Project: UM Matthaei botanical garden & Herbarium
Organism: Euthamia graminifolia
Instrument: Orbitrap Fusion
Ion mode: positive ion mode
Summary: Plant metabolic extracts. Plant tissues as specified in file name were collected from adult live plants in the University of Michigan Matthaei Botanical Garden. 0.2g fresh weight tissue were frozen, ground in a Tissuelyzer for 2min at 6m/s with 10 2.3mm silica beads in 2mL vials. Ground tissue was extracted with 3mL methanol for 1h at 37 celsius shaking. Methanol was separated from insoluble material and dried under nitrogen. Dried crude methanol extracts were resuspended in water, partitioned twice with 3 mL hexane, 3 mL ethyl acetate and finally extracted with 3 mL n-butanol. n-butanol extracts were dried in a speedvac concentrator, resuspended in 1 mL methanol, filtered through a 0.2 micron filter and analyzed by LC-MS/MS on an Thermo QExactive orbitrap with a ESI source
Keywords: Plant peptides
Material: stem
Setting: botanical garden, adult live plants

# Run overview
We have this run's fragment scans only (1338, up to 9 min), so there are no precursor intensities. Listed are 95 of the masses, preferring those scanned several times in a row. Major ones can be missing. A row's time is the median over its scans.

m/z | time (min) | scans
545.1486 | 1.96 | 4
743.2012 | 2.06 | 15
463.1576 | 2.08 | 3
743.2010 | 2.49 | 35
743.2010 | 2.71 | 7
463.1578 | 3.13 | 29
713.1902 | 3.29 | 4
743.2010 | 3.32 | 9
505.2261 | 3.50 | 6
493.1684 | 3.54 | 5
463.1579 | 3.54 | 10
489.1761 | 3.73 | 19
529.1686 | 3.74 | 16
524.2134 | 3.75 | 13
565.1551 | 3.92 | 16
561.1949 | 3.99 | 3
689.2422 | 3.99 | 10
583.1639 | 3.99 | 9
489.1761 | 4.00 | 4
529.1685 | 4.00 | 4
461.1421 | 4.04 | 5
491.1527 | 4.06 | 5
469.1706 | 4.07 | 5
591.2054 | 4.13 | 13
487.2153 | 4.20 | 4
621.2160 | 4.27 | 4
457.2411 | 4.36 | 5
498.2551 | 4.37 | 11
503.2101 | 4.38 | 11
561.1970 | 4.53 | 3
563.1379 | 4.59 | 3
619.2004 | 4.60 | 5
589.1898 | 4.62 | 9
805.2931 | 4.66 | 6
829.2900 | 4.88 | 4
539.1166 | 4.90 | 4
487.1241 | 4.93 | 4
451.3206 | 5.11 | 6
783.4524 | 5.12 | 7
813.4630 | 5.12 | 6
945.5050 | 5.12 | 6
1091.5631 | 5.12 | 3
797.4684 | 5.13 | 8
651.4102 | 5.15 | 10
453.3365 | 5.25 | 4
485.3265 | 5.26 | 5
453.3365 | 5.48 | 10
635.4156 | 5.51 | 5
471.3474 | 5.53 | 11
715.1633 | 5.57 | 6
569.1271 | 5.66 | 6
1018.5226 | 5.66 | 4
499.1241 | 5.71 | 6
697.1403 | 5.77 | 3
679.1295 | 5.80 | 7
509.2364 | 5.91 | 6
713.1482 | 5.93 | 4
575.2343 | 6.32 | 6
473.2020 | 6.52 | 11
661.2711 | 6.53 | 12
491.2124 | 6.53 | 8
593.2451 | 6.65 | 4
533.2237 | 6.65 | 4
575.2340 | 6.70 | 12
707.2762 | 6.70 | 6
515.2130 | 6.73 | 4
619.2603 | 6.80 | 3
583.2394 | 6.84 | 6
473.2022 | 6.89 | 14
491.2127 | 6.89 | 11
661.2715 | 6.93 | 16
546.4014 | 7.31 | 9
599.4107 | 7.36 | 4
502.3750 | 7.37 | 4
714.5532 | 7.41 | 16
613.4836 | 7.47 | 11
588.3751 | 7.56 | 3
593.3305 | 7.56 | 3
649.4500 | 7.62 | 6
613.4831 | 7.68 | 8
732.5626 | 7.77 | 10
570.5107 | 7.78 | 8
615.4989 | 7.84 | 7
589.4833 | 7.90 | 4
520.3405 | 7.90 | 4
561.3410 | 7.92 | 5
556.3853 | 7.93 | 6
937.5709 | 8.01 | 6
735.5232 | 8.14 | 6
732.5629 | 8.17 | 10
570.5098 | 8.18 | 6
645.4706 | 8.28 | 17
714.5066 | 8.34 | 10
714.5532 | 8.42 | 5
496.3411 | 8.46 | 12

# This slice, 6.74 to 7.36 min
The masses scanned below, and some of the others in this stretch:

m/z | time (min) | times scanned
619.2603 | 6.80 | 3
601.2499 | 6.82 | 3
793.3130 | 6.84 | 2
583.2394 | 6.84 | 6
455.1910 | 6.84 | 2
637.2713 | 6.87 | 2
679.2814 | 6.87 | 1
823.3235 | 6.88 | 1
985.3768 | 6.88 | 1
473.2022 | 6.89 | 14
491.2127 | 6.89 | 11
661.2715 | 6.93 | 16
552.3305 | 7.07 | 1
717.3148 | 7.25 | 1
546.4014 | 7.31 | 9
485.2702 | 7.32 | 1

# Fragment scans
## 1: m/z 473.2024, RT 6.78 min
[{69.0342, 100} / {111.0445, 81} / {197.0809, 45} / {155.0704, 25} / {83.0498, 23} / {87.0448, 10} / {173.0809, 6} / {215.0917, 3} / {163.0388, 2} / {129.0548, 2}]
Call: Ion formula C22H33O11+; adduct and structure open. Another ion of the same compound would help confirm this.

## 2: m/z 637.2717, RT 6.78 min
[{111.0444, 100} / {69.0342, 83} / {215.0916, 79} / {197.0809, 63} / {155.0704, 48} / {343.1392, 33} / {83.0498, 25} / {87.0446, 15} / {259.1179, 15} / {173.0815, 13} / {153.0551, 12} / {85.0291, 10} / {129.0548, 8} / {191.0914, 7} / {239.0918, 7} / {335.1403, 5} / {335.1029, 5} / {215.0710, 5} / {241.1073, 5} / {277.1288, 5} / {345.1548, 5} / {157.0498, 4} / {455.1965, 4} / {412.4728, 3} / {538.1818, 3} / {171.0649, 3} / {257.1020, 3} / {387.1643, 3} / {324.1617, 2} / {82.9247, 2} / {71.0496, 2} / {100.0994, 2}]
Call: Low-mass fragments fit 173.0815 C8H13O4+, 155.0704 C8H11O3+, 153.0551 C8H9O3+, 111.0444 C6H7O2+, 87.0446 C4H7O2+.

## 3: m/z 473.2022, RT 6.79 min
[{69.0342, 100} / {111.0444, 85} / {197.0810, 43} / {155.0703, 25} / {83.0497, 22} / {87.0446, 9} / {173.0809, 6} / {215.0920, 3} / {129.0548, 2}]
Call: Ion formula C22H33O11+; adduct and structure open. Another ion of the same compound would help confirm this.

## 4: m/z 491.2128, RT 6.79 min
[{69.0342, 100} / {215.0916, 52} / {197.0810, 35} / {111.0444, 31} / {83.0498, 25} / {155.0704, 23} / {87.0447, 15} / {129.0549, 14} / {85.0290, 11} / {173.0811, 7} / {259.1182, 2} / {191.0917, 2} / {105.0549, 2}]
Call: Ion formula C22H35O12+; adduct and structure open.

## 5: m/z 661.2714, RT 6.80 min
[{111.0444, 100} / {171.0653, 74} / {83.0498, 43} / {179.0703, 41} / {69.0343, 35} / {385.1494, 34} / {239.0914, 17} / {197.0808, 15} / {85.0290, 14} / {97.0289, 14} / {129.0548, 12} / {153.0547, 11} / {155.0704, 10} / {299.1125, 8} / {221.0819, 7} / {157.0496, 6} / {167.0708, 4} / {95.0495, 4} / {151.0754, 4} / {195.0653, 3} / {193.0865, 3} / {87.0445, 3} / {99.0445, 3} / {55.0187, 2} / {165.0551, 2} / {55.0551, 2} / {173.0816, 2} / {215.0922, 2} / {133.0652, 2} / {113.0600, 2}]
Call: Formula candidates: C30H45O16+, score 0.82. Top candidate: [M+H]+ of C30H44O16. If C30H45O16+: peaks explained: 171.0653 C8H11O4+, 111.0444 C6H7O2+.

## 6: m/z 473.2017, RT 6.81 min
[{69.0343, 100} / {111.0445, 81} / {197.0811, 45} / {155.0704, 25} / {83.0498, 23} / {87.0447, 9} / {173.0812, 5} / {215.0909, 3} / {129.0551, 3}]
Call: Ion formula C22H33O11+; adduct and structure open. Another ion of the same compound would help confirm this.

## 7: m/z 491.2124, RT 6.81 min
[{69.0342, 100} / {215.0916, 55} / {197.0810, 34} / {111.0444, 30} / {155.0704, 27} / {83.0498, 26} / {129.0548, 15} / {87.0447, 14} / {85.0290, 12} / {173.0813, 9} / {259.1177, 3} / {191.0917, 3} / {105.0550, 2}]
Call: Ion formula C22H35O12+; adduct and structure open.

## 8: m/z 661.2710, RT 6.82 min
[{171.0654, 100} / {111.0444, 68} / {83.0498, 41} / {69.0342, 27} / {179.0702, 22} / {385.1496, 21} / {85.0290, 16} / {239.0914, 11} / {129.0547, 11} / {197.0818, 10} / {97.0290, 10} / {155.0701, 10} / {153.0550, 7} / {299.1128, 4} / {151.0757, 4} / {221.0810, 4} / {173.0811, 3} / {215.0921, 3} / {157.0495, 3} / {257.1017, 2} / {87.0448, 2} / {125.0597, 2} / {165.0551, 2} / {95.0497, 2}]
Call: Ion C30H45O16+; neutral C30H44O16, RDBE 9; structure open.

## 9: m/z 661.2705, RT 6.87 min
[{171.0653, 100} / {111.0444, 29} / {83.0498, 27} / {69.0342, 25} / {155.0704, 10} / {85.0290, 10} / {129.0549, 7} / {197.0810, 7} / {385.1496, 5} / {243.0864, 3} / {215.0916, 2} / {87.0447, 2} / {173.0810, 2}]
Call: Formula candidates: C30H45O16+, score 0.85. Top candidate: [M+H]+ of C30H44O16. If C30H45O16+: peaks explained: 171.0653 C8H11O4+, 111.0444 C6H7O2+, 83.0498 C5H7O+.

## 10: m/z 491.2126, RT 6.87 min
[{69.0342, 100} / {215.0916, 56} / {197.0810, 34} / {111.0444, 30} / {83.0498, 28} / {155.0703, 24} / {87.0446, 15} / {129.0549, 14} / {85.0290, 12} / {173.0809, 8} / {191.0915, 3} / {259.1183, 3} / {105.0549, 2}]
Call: Ion formula C22H35O12+; adduct and structure open.

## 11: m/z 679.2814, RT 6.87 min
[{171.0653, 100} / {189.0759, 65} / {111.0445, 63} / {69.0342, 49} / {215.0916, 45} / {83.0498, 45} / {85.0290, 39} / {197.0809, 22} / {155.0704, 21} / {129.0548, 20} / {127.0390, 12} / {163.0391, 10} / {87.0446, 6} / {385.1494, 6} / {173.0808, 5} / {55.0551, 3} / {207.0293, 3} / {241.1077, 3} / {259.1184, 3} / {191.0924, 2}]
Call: Peaks explained: 189.0759 C8H13O5+, 171.0653 C8H11O4+, 111.0445 C6H7O2+, 69.0342 C4H5O+. Formula C30H46O17 ([M+H]+), rings plus double bonds: 8. No structure assigned.

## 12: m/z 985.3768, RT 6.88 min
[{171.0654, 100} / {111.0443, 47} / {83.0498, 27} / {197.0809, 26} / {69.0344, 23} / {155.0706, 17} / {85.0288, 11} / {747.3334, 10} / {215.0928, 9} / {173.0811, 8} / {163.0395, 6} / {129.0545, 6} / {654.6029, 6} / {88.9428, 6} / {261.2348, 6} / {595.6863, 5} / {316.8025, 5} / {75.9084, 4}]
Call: Low-mass fragments fit 171.0654 C8H11O4+, 155.0706 C8H11O3+, 111.0443 C6H7O2+, 85.0288 C4H5O2+, 83.0498 C5H7O+.

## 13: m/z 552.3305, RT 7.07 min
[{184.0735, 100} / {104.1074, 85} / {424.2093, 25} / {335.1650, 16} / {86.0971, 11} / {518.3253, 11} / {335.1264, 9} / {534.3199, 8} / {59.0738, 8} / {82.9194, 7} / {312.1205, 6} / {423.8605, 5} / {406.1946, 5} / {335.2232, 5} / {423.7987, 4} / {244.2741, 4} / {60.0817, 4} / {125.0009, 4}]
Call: A weak lead: LPC 18:2;O2, C26H50NO9P, [M+H]+.

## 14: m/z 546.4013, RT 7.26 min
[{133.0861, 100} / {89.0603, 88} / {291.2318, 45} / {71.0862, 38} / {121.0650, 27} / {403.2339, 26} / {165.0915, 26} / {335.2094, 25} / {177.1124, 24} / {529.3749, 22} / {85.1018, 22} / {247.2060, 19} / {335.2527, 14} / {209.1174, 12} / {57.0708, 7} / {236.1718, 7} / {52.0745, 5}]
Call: Fragment formulas: 291.2318 C19H31O2+, 121.0650 C8H9O+, 71.0862 C5H11+. [M+NH4]+ of C29H52O8; a weak lead is CCCCCCCCCc1ccc(OCCOCCOCCOCCOCCOCCOCCO)cc1 or something close to it. Class: Benzene and substituted derivatives.
Possible structures for C29H52O8 [M+NH4]+ (probability): 0.21 CCCCCCCCCc1ccc(OCCOCCOCCOCCOCCOCCOCCO)cc1 | 0.18 CCCCCCC(C)(C)c1ccc(OCCOCCOCCOCCOCCOCCOCCO)cc1 | 0.61 something else

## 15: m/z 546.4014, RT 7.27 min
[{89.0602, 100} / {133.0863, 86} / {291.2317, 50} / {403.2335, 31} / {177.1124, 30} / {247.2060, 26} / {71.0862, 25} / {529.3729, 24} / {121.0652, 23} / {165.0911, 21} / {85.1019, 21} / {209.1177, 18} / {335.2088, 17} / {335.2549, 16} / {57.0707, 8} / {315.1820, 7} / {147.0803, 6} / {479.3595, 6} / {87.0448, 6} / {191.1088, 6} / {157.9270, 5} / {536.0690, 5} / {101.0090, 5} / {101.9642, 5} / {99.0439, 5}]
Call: Peaks explained: 403.2335 C20H35O8+, 291.2317 C19H31O2+. [M+NH4]+ of C29H52O8; a weak lead is CCCCCCCCCc1ccc(OCCOCCOCCOCCOCCOCCOCCO)cc1 or something close to it. Class: Benzene and substituted derivatives.
Possible structures for C29H52O8 [M+NH4]+ (probability): 0.22 CCCCCCCCCc1ccc(OCCOCCOCCOCCOCCOCCOCCO)cc1 | 0.18 CCCCCCC(C)(C)c1ccc(OCCOCCOCCOCCOCCOCCOCCO)cc1 | 0.60 something else

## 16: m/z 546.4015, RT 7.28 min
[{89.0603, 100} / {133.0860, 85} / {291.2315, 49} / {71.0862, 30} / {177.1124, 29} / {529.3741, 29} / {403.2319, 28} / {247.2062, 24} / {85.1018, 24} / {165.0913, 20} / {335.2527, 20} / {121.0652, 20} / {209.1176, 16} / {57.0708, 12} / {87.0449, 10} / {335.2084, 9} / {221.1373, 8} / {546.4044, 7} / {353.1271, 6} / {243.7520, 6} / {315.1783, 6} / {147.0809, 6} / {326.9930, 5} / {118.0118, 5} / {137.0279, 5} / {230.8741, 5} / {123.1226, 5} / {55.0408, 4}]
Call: [M+NH4]+ of C29H52O8; a weak lead is CCCCCCCCCc1ccc(OCCOCCOCCOCCOCCOCCOCCO)cc1 or something close to it. Class: Benzene and substituted derivatives.
Possible structures for C29H52O8 [M+NH4]+ (probability): 0.22 CCCCCCCCCc1ccc(OCCOCCOCCOCCOCCOCCOCCO)cc1 | 0.18 CCCCCCC(C)(C)c1ccc(OCCOCCOCCOCCOCCOCCOCCO)cc1 | 0.60 something else

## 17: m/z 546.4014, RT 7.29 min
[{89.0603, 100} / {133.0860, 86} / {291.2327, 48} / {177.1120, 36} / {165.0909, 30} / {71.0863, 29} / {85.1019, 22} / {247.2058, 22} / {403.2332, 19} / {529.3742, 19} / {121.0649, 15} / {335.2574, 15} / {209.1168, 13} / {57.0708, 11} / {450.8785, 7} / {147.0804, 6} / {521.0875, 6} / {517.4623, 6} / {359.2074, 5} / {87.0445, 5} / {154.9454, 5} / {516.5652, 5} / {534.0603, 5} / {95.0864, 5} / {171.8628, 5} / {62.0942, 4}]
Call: [M+NH4]+ of C29H52O8; a weak lead is CCCCCCCCCc1ccc(OCCOCCOCCOCCOCCOCCOCCO)cc1 or something close to it.
Possible structures for C29H52O8 [M+NH4]+ (probability): 0.22 CCCCCCCCCc1ccc(OCCOCCOCCOCCOCCOCCOCCO)cc1 | 0.18 CCCCCCC(C)(C)c1ccc(OCCOCCOCCOCCOCCOCCOCCO)cc1 | 0.60 something else

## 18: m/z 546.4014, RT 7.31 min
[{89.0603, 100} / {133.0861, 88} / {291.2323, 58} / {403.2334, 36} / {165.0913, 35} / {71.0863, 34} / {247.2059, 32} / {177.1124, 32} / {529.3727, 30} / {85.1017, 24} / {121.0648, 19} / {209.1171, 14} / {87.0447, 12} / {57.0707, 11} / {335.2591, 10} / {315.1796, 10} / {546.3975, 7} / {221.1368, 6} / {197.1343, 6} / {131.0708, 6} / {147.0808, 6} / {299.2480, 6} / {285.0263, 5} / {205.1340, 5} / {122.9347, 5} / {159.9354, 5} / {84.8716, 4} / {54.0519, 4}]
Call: Assigned ions: 403.2334 C20H35O8+, 291.2323 C19H31O2+, 165.0913 C10H13O2+, 71.0863 C5H11+. [M+NH4]+ of C29H52O8; a weak lead is CCCCCCCCCc1ccc(OCCOCCOCCOCCOCCOCCOCCO)cc1 or something close to it.
Possible structures for C29H52O8 [M+NH4]+ (probability): 0.22 CCCCCCCCCc1ccc(OCCOCCOCCOCCOCCOCCOCCO)cc1 | 0.18 CCCCCCC(C)(C)c1ccc(OCCOCCOCCOCCOCCOCCOCCO)cc1 | 0.60 something else

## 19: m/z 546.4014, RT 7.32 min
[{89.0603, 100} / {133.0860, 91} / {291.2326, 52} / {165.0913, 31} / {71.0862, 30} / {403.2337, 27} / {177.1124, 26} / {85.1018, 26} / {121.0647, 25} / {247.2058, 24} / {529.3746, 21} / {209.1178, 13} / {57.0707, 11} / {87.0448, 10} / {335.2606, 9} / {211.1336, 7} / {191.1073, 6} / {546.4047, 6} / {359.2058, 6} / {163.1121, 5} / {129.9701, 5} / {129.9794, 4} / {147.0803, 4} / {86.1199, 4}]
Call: Fragment formulas: 291.2326 C19H31O2+, 165.0913 C10H13O2+, 71.0862 C5H11+. [M+NH4]+ of C29H52O8; a weak lead is CCCCCCCCCc1ccc(OCCOCCOCCOCCOCCOCCOCCO)cc1 or something close to it. Class: Benzene and substituted derivatives.
Possible structures for C29H52O8 [M+NH4]+ (probability): 0.22 CCCCCCCCCc1ccc(OCCOCCOCCOCCOCCOCCOCCO)cc1 | 0.18 CCCCCCC(C)(C)c1ccc(OCCOCCOCCOCCOCCOCCOCCO)cc1 | 0.60 something else

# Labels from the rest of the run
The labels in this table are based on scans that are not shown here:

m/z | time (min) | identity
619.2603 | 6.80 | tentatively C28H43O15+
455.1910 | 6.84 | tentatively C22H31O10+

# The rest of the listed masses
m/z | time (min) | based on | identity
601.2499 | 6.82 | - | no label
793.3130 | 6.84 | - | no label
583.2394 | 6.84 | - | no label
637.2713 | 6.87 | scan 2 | no label
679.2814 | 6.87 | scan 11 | probably C30H46O17 [M+H]+
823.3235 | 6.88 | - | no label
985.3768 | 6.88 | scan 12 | no label
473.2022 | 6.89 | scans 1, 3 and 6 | probably C22H33O11+
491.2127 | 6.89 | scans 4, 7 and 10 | C22H35O12+
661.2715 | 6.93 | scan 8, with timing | probably [M+H-H2O]+ of the molecule that gives 679.2814 (C30H46O17)
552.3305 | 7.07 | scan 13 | tentatively LPC 18:2;O2, C26H50NO9P [M+H]+
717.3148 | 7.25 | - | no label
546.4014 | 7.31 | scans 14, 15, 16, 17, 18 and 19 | tentatively CCCCCCCCCc1ccc(OCCOCCOCCOCCOCCOCCOCCO)cc1 or an isomer, C29H52O8 [M+NH4]+, usually a lab contaminant
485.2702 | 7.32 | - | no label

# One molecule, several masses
- At 6.87 min, 2 masses probably come from one molecule, C30H46O17: 679.2814 [M+H]+ and 661.2715 [M+H-H2O]+.